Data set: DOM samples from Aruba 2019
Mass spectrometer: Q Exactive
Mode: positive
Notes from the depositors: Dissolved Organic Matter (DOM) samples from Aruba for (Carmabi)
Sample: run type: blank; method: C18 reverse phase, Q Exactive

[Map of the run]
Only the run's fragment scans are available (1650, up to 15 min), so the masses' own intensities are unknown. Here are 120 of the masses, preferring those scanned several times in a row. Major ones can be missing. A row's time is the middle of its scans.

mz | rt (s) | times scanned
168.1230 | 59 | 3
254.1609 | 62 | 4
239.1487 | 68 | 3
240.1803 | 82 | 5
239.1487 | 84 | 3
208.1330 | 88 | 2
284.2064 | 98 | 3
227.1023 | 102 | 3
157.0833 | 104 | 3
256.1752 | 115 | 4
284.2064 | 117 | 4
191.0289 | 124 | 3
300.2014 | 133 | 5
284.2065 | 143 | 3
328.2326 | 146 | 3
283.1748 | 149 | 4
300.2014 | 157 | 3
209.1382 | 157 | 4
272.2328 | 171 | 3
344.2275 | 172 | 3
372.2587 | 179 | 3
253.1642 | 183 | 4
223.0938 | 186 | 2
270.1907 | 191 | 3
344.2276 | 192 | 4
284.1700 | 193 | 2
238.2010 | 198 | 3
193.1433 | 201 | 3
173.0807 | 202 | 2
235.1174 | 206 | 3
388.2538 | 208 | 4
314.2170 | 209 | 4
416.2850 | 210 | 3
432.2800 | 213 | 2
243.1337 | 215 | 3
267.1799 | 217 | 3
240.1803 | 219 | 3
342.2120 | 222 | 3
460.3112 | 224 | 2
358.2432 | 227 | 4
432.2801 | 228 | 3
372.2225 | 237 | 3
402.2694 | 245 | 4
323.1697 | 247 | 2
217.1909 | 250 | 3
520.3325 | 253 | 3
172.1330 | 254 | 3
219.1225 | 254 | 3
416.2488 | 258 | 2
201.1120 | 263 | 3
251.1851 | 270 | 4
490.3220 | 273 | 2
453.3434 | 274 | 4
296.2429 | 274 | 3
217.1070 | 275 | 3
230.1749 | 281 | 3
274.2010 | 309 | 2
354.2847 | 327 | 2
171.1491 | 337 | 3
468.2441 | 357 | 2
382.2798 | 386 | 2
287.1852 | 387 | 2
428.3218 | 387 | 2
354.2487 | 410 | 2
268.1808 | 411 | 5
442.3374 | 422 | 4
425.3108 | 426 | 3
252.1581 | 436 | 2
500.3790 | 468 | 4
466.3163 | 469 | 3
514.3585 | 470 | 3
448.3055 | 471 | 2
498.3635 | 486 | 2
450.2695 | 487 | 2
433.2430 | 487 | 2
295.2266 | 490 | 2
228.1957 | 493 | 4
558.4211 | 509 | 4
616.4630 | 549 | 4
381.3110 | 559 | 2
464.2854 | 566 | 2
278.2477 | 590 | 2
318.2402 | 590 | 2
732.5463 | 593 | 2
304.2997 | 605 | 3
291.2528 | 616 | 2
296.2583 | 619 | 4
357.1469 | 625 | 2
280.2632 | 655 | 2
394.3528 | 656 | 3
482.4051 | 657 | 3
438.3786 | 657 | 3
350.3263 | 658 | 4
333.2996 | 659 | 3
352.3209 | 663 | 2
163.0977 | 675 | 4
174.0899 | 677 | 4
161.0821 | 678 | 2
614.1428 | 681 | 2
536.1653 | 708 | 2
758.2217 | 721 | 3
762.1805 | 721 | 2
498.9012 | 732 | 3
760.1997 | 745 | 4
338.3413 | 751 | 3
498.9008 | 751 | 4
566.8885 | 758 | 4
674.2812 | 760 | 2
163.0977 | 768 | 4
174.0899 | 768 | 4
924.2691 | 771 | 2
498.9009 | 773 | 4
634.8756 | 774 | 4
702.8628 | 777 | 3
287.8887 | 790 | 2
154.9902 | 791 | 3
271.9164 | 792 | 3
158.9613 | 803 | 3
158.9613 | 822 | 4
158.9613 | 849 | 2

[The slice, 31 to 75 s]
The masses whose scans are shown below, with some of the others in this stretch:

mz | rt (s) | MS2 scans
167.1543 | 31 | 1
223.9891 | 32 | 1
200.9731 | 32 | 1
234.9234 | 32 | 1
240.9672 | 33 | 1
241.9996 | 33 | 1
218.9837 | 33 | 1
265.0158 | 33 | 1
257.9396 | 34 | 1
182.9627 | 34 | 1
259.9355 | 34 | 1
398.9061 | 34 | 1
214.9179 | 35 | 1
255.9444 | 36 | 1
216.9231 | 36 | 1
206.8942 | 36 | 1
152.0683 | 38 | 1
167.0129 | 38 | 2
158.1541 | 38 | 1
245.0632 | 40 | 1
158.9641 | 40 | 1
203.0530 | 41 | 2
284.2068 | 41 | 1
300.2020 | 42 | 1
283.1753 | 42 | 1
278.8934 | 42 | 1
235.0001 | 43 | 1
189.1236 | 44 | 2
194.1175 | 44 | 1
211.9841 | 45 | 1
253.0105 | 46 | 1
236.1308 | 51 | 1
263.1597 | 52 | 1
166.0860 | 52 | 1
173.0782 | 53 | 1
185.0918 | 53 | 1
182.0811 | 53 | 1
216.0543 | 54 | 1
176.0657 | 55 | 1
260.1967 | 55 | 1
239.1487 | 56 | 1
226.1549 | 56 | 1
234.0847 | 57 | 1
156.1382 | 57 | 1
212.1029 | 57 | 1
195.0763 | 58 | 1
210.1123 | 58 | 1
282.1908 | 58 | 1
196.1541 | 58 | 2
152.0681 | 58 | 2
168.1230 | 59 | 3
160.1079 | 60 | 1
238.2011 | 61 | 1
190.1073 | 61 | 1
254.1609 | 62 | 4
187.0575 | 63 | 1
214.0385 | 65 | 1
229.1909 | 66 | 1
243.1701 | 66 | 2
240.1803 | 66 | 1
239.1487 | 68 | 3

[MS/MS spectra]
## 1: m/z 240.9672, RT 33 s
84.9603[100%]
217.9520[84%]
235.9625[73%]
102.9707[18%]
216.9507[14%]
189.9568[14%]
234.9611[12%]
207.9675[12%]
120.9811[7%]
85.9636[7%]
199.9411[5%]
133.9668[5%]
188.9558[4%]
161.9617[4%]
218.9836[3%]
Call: Reads as inorganic or metal-containing ion.

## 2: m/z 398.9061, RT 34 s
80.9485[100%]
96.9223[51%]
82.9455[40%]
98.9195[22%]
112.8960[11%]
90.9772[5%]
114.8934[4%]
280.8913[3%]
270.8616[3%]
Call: Reads as inorganic or metal-containing ion.

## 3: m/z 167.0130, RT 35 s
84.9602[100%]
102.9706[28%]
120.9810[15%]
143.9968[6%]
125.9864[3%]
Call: Reads as inorganic or metal-containing ion.

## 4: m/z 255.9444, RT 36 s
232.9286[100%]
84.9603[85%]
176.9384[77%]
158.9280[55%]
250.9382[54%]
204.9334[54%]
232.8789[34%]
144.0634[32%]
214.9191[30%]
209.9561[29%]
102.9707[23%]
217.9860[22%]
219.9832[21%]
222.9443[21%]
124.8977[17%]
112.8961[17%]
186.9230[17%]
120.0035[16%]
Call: Reads as inorganic or metal-containing ion.

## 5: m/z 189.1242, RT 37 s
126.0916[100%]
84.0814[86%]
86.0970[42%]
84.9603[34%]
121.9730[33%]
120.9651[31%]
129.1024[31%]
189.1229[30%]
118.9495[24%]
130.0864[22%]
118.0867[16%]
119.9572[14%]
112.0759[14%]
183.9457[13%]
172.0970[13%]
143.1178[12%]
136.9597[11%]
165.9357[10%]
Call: Neutral losses: NH3 to 172.0970, C2H4O2 to 129.1024. Fragments with one fitting formula: 172.0970 C8H14NO3+, 143.1178 C7H15N2O+, 130.0864 C6H12NO2+, 129.1024 C6H13N2O+, 126.0916 C7H12NO+, 118.0867 C5H12NO2+, 112.0759 C6H10NO+, 86.0970 C5H12N+, 84.0814 C5H10N+.

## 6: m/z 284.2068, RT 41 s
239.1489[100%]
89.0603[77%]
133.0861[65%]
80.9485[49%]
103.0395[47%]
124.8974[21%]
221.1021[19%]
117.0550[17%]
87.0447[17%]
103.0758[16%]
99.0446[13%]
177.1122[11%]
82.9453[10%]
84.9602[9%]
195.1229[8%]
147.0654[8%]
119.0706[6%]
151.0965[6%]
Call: C12H30NO6+; most likely C12H26O6 as [M+NH4]+. No structure assigned.
Fragment ions: m/z 87.0447 C4H7O2+ | m/z 89.0603 C4H9O2+ | m/z 99.0446 C5H7O2+ | m/z 103.0395 C4H7O3+ | m/z 103.0758 C5H11O2+ | m/z 117.0550 C5H9O3+ | m/z 119.0706 C5H11O3+ | m/z 133.0861 C6H13O3+ | m/z 147.0654 C6H11O4+ | m/z 151.0965 C6H15O4+ loss of C6H15NO2 | m/z 195.1229 C8H19O5+ loss of C4H11NO | m/z 239.1489 C10H23O6+ loss of C2H7N

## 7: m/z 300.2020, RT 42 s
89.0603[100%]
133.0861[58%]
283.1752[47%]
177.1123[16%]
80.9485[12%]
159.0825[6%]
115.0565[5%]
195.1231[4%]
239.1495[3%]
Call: C12H26O7, seen as [M+NH4]+; assigned to Hexaethylene glycol, OCCOCCOCCOCCOCCOCCO. Class: Organooxygen compounds.
Fragment ions: m/z 89.0603 C4H9O2+ (*CCOCCO) | m/z 133.0861 C6H13O3+ (*CCOCCOCCO) | m/z 283.1752 C12H27O7+ loss of NH3
Ranked candidates for C12H26O7 [M+NH4]+: Hexaethylene glycol, OCCOCCOCCOCCOCCOCCO (0.93) | other (0.07)

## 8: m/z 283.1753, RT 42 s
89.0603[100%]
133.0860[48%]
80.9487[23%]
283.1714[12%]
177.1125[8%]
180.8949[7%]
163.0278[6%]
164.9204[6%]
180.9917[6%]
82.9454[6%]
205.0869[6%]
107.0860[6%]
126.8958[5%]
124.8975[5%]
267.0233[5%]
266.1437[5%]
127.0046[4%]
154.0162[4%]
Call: Comes out with scan 7, and together they fit one molecule, C12H26O7, as [M+NH4]+ there and [M+H]+ here. Likely Hexaethylene glycol, OCCOCCOCCOCCOCCOCCO (C12H26O7, [M+H]+). Class: Organooxygen compounds. This scan alone may not settle the call.
Fragment ions: m/z 89.0603 C4H9O2+ (*CCOCCO) | m/z 107.0860 C8H11+ | m/z 133.0860 C6H13O3+ (*CCOCCOCCO) | m/z 177.1125 C8H17O4+ (*CCOCCOCCOCCO)
Ranked candidates for C12H26O7 [M+H]+: Hexaethylene glycol, OCCOCCOCCOCCOCCOCCO (0.75) | other (0.25)

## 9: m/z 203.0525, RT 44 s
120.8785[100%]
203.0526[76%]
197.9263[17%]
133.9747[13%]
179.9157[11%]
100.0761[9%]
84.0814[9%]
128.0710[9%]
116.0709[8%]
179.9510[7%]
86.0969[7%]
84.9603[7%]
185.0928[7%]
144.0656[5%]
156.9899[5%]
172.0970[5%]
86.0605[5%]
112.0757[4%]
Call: Ion formula probably C6H12NaO6+. The call may need more than this one scan. Much of the strong signal is not assigned to this ion.

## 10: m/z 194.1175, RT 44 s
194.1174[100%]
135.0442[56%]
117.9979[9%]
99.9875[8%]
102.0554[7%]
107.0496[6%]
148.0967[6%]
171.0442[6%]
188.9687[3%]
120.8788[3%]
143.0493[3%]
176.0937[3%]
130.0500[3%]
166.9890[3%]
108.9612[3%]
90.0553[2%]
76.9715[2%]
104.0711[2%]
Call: C11H16NO2+; most likely C11H15NO2 as [M+H]+. No structure assigned.
Fragment ions: m/z 90.0553 C3H8NO2+ loss of C8H8 | m/z 102.0554 C4H8NO2+ loss of C7H8 | m/z 107.0496 C7H7O+ loss of C4H9NO | m/z 135.0442 C8H7O2+ loss of C3H9N | m/z 194.1174 C11H16NO2+ (precursor)

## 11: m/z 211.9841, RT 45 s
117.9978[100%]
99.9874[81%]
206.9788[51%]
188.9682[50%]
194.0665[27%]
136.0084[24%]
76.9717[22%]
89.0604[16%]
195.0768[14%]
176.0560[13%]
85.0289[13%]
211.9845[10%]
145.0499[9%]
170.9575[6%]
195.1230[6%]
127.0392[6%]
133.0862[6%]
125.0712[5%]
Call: Not annotated.

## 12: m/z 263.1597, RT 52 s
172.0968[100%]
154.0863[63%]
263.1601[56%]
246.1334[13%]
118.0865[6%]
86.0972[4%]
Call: C11H23N2O5+; most likely C11H22N2O5 as [M+H]+. No structure assigned.
Fragment ions: m/z 118.0865 C5H12NO2+ loss of C6H11NO3 | m/z 154.0863 C8H12NO2+ | m/z 172.0968 C8H14NO3+ loss of C3H9NO2 | m/z 246.1334 C11H20NO5+ loss of NH3 | m/z 263.1601 C11H23N2O5+ (precursor)

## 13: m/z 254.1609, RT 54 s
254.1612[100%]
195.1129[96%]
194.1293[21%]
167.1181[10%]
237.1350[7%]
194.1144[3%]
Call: Tentatively Verpacamide A, NC(N)=NCCCC1NC(=O)C2CCCN2C1=O or a related isomer (C11H19N5O2, [M+H]+). Class: Carboxylic acids and derivatives.
Fragment ions: m/z 167.1181 C9H15N2O+ loss of C2H5N3O | m/z 194.1293 C10H16N3O+ loss of CH4N2O | m/z 195.1129 C10H15N2O2+ loss of CH5N3 | m/z 237.1350 C11H17N4O2+ loss of NH3 | m/z 254.1612 C11H20N5O2+ (precursor)

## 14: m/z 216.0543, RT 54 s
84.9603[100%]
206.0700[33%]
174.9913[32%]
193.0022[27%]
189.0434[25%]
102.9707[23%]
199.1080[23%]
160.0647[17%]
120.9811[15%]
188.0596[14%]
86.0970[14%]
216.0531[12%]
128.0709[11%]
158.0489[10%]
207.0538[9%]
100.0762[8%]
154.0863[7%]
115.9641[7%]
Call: Reads as calcium adduct ion (CaC7H14NO4+).

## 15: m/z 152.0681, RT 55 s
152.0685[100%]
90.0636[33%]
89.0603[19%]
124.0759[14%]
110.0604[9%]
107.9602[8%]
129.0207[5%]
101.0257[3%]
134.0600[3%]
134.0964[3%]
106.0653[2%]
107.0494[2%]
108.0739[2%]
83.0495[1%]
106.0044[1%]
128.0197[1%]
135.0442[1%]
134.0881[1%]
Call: Fragments with one fitting formula: 110.0604 C6H8NO+, 89.0603 C4H9O2+.

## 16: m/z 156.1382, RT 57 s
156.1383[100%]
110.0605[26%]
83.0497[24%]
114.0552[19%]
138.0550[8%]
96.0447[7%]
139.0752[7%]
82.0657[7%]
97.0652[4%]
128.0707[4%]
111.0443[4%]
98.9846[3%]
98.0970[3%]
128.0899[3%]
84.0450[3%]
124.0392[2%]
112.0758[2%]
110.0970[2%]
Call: C9H18NO+; most likely C9H17NO as [M+H]+. No structure assigned.

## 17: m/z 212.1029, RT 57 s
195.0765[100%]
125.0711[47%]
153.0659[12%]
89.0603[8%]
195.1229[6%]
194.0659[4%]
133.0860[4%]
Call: C9H14N3O3+; most likely C9H13N3O3 as [M+H]+. No structure assigned. Class: Carboxylic acids and derivatives.
Fragment ions: m/z 89.0603 C4H9O2+ loss of C5H5N3O | m/z 125.0711 C6H9N2O+ loss of C3H5NO2 | m/z 153.0659 C7H9N2O2+ loss of C2H5NO | m/z 195.0765 C9H11N2O3+ loss of NH3
Ranked candidates for C9H13N3O3 [M+H]+: NC(=O)CC1NC(=O)C2CCCN2C1=O (in silico) (0.21) | other (0.79)

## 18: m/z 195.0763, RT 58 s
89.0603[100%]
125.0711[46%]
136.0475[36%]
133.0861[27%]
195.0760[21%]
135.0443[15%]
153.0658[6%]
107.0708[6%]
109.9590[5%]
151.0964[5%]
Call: Appears at about the same time as scan 17, and the two masses fit one molecule, C9H13N3O3, as [M+H]+ there and [M+H-NH3]+ here. The ion is then C9H11N2O3+.

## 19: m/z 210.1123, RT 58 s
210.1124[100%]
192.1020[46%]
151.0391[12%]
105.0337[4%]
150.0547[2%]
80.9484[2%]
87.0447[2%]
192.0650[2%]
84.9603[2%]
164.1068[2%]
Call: The ion is C11H16NO3+.
Fragment ions: m/z 87.0447 C4H7O2+ loss of C7H9NO | m/z 105.0337 C7H5O+ loss of C4H11NO2 | m/z 150.0547 C8H8NO2+ loss of C3H8O | m/z 151.0391 C8H7O3+ loss of C3H9N | m/z 192.1020 C11H14NO2+ loss of H2O | m/z 210.1124 C11H16NO3+ (precursor)

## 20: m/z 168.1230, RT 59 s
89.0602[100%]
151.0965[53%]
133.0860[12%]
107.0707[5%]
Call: Likely Triethylene glycol, OCCOCCOCCO (C6H14O4, [M+NH4]+). Class: Organooxygen compounds.
Fragment ions: m/z 89.0602 C4H9O2+ (*CCOCCO) | m/z 107.0707 C4H11O3+ (*OCCOCCO) | m/z 133.0860 C6H13O3+ loss of H2O + NH3 | m/z 151.0965 C6H15O4+ loss of NH3
Ranked candidates for C6H14O4 [M+NH4]+: Triethylene glycol, OCCOCCOCCO (0.80) | other (0.20)

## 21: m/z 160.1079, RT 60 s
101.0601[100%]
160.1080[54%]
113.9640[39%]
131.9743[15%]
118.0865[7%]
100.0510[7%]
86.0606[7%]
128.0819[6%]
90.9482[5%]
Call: C6H14N3O2+; most likely C6H13N3O2 as [M+H]+. No structure assigned. Class: Carboxylic acids and derivatives.
Fragment ions: m/z 86.0606 C4H8NO+ loss of C2H6N2O | m/z 100.0510 C3H6N3O+ loss of C3H8O | m/z 101.0601 C5H9O2+ loss of CH5N3 | m/z 118.0865 C5H12NO2+ loss of CH2N2 | m/z 128.0819 C5H10N3O+ loss of CH4O | m/z 160.1080 C6H14N3O2+ (precursor)
Ranked candidates for C6H13N3O2 [M+H]+: Guanidinobutyric acid methyl ester, COC(=O)CCCNC(=N)N (0.37) | delta-guanidinovaleric acid, N=C(N)NCCCCC(=O)O (0.07) | other (0.56)

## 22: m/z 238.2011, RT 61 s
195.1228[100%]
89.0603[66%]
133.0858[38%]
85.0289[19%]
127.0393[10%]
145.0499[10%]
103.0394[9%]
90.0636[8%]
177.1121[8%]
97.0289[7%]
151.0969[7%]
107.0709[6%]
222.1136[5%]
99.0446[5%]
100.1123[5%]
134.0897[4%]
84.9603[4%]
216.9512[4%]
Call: Ion formula probably C11H28NO4+. The call may need more than this one scan. Much of the strong signal is not assigned to this ion.

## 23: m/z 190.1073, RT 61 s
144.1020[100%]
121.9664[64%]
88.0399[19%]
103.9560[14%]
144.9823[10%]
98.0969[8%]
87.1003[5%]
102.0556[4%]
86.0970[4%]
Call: The ion is C8H16NO4+. Class: Carboxylic acids and derivatives.
Fragment ions: m/z 88.0399 C3H6NO2+ loss of C5H10O2 | m/z 98.0969 C6H12N+ loss of C2H4O4 | m/z 144.1020 C7H14NO2+ loss of CH2O2

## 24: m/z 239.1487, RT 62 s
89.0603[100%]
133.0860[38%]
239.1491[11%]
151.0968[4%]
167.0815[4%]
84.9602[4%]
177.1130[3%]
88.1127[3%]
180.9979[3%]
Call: Likely pentaethylene glycol, OCCOCCOCCOCCOCCO (C10H22O6, [M+H]+). Class: Organooxygen compounds.
Fragment ions: m/z 89.0603 C4H9O2+ (*CCOCCO) | m/z 133.0860 C6H13O3+ (*CCOCCOCCO) | m/z 151.0968 C6H15O4+ (*OCCOCCOCCO) | m/z 239.1491 C10H23O6+ (precursor)
Ranked candidates for C10H22O6 [M+H]+: pentaethylene glycol, OCCOCCOCCOCCOCCO (0.87) | other (0.13)

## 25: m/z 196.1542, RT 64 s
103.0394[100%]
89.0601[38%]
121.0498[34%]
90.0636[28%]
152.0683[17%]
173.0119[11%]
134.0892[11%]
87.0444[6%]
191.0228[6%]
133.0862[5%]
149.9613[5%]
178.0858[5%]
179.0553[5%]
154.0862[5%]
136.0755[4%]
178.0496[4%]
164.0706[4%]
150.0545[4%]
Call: Ion formula probably C8H22NO4+. The call may need more than this one scan.
Fragment ions: m/z 87.0444 C4H7O2+ | m/z 89.0601 C4H9O2+ | m/z 103.0394 C4H7O3+ | m/z 133.0862 C6H13O3+
Ranked candidates for C8H18O4 [M+NH4]+: 2-[2-(2-Ethoxyethoxy)ethoxy]ethanol, CCOCCOCCOCCO (0.37) | other (0.63)

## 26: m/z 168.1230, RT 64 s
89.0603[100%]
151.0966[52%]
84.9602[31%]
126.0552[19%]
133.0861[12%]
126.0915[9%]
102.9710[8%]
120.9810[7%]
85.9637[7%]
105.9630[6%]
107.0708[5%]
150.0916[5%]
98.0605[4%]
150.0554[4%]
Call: Likely Triethylene glycol, OCCOCCOCCO (C6H14O4, [M+NH4]+). Class: Organooxygen compounds.
Fragment ions: m/z 89.0603 C4H9O2+ (*CCOCCO) | m/z 107.0708 C4H11O3+ (*OCCOCCO) | m/z 133.0861 C6H13O3+ loss of H2O + NH3 | m/z 151.0966 C6H15O4+ loss of NH3
Ranked candidates for C6H14O4 [M+NH4]+: Triethylene glycol, OCCOCCOCCO (0.80) | other (0.20)

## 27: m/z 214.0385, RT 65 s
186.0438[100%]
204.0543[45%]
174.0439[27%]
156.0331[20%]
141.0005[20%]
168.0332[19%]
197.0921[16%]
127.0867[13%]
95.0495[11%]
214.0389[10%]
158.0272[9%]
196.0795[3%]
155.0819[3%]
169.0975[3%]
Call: Reads as metal adduct ion.

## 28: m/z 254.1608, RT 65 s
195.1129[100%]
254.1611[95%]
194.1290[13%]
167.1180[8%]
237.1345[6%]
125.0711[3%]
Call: Tentatively Verpacamide A, NC(N)=NCCCC1NC(=O)C2CCCN2C1=O or a related isomer (C11H19N5O2, [M+H]+). Class: Carboxylic acids and derivatives.
Fragment ions: m/z 167.1180 C9H15N2O+ loss of C2H5N3O | m/z 194.1290 C10H16N3O+ loss of CH4N2O | m/z 195.1129 C10H15N2O2+ loss of CH5N3 | m/z 237.1345 C11H17N4O2+ loss of NH3 | m/z 254.1611 C11H20N5O2+ (precursor)

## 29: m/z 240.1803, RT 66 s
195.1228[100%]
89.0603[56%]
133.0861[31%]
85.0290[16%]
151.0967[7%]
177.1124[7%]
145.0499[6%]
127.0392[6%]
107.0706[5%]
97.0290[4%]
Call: Tentatively 3,6,9,12-Tetraoxatetradecan-1-ol, CCOCCOCCOCCOCCO (C10H22O5, [M+NH4]+).
Fragment ions: m/z 85.0290 C4H5O2+ | m/z 89.0603 C4H9O2+ | m/z 107.0706 C4H11O3+ loss of C6H15NO2 | m/z 151.0967 C6H15O4+ loss of C4H11NO | m/z 177.1124 C8H17O4+ | m/z 195.1228 C8H19O5+ loss of C2H7N
Ranked candidates for C10H22O5 [M+NH4]+: 3,6,9,12-Tetraoxatetradecan-1-ol, CCOCCOCCOCCOCCO (0.61) | other (0.39)

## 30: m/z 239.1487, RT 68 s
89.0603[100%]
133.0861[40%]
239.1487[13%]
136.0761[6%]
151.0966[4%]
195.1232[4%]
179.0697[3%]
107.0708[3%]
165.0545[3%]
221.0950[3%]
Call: Likely pentaethylene glycol, OCCOCCOCCOCCOCCO (C10H22O6, [M+H]+). Class: Organooxygen compounds.
Fragment ions: m/z 89.0603 C4H9O2+ (*CCOCCO) | m/z 133.0861 C6H13O3+ (*CCOCCOCCO) | m/z 239.1487 C10H23O6+ (precursor)
Ranked candidates for C10H22O6 [M+H]+: pentaethylene glycol, OCCOCCOCCOCCOCCO (0.88) | other (0.12)

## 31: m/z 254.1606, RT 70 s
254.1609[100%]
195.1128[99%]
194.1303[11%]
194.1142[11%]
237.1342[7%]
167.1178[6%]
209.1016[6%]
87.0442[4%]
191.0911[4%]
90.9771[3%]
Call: Tentatively Verpacamide A, NC(N)=NCCCC1NC(=O)C2CCCN2C1=O or a related isomer (C11H19N5O2, [M+H]+).
Fragment ions: m/z 87.0442 C4H7O2+ loss of C7H13N5 | m/z 167.1178 C9H15N2O+ loss of C2H5N3O | m/z 195.1128 C10H15N2O2+ loss of CH5N3 | m/z 237.1342 C11H17N4O2+ loss of NH3 | m/z 254.1609 C11H20N5O2+ (precursor)

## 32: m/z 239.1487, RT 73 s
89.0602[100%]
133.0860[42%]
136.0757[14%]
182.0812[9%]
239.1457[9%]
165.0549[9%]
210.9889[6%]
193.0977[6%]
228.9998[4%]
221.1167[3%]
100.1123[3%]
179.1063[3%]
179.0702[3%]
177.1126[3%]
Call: Tentatively pentaethylene glycol, OCCOCCOCCOCCOCCO (C10H22O6, [M+H]+).
Fragment ions: m/z 89.0602 C4H9O2+ loss of C6H14O4 | m/z 133.0860 C6H13O3+ loss of C4H10O3
Ranked candidates for C10H22O6 [M+H]+: pentaethylene glycol, OCCOCCOCCOCCOCCO (0.54) | other (0.46)

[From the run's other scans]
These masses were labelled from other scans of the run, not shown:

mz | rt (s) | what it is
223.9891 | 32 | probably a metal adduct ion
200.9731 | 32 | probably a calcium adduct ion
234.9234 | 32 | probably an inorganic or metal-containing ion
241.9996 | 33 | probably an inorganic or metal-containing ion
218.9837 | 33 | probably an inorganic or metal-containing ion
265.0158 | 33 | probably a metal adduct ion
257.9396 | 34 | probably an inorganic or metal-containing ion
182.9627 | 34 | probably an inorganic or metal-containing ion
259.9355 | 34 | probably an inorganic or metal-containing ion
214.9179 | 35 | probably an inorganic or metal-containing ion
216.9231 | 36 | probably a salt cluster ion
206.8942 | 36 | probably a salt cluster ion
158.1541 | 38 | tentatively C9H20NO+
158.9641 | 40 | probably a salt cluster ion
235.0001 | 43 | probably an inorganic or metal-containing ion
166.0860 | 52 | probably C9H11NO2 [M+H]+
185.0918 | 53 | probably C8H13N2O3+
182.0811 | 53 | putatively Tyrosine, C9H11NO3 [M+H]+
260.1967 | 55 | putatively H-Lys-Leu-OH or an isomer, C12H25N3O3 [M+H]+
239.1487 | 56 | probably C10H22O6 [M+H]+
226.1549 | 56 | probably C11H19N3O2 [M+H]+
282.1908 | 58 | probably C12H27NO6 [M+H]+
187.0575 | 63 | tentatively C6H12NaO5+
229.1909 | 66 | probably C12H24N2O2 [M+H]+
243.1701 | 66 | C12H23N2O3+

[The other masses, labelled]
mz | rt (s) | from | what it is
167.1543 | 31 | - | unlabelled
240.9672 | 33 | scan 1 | probably an inorganic or metal-containing ion
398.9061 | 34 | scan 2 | probably an inorganic or metal-containing ion
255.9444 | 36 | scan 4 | probably an inorganic or metal-containing ion
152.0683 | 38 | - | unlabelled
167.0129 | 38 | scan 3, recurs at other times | probably an inorganic or metal-containing ion (perhaps background, or a peak's tail)
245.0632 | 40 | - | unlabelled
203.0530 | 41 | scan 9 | tentatively C6H12NaO6+ (the spectrum may be mixed)
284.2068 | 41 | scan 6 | probably C12H26O6 [M+NH4]+, in a PEG-type series, so probably a contaminant
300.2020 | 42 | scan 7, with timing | probably [M+NH4]+ of the molecule that gives 283.1753 (likely Hexaethylene glycol), usually a lab contaminant
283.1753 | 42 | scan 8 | likely Hexaethylene glycol, C12H26O7 [M+H]+, usually a lab contaminant
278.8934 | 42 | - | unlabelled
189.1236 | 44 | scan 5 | unlabelled
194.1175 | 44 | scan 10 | probably C11H15NO2 [M+H]+
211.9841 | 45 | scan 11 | unlabelled
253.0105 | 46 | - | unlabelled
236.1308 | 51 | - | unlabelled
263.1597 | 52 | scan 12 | probably C11H22N2O5 [M+H]+
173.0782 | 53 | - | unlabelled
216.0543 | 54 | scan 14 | probably a calcium adduct ion
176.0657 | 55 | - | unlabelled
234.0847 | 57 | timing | probably [M+Na]+ of the molecule that gives 212.1029 (C9H13N3O3)
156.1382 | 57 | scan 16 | probably C9H17NO [M+H]+
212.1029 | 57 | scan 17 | probably C9H13N3O3 [M+H]+
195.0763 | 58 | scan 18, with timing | probably [M+H-NH3]+ of the molecule that gives 212.1029 (C9H13N3O3)
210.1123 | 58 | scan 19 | C11H16NO3+
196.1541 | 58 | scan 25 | tentatively C8H22NO4+, in a PEG-type series, so probably a contaminant
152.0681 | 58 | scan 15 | unlabelled
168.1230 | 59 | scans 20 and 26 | likely Triethylene glycol, C6H14O4 [M+NH4]+, usually a lab contaminant
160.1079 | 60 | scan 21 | probably C6H13N3O2 [M+H]+
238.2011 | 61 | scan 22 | tentatively C11H28NO4+ (the spectrum may be mixed)
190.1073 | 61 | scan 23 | C8H16NO4+
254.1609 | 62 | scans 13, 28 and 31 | tentatively Verpacamide A or an isomer, C11H19N5O2 [M+H]+
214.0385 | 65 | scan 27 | probably a metal adduct ion
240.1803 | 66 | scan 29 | tentatively 3,6,9,12-Tetraoxatetradecan-1-ol, C10H22O5 [M+NH4]+, usually a lab contaminant
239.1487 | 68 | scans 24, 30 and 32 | likely pentaethylene glycol, C10H22O6 [M+H]+, usually a lab contaminant

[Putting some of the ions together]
- At 42 s, 2 masses probably come from one molecule, likely Hexaethylene glycol (C12H26O7), usually a lab contaminant: 283.1753 [M+H]+ and 300.2020 [M+NH4]+.
- At 57 s, 3 masses probably come from one molecule, C9H13N3O3: 212.1029 [M+H]+, 234.0847 [M+Na]+ and 195.0763 [M+H-NH3]+.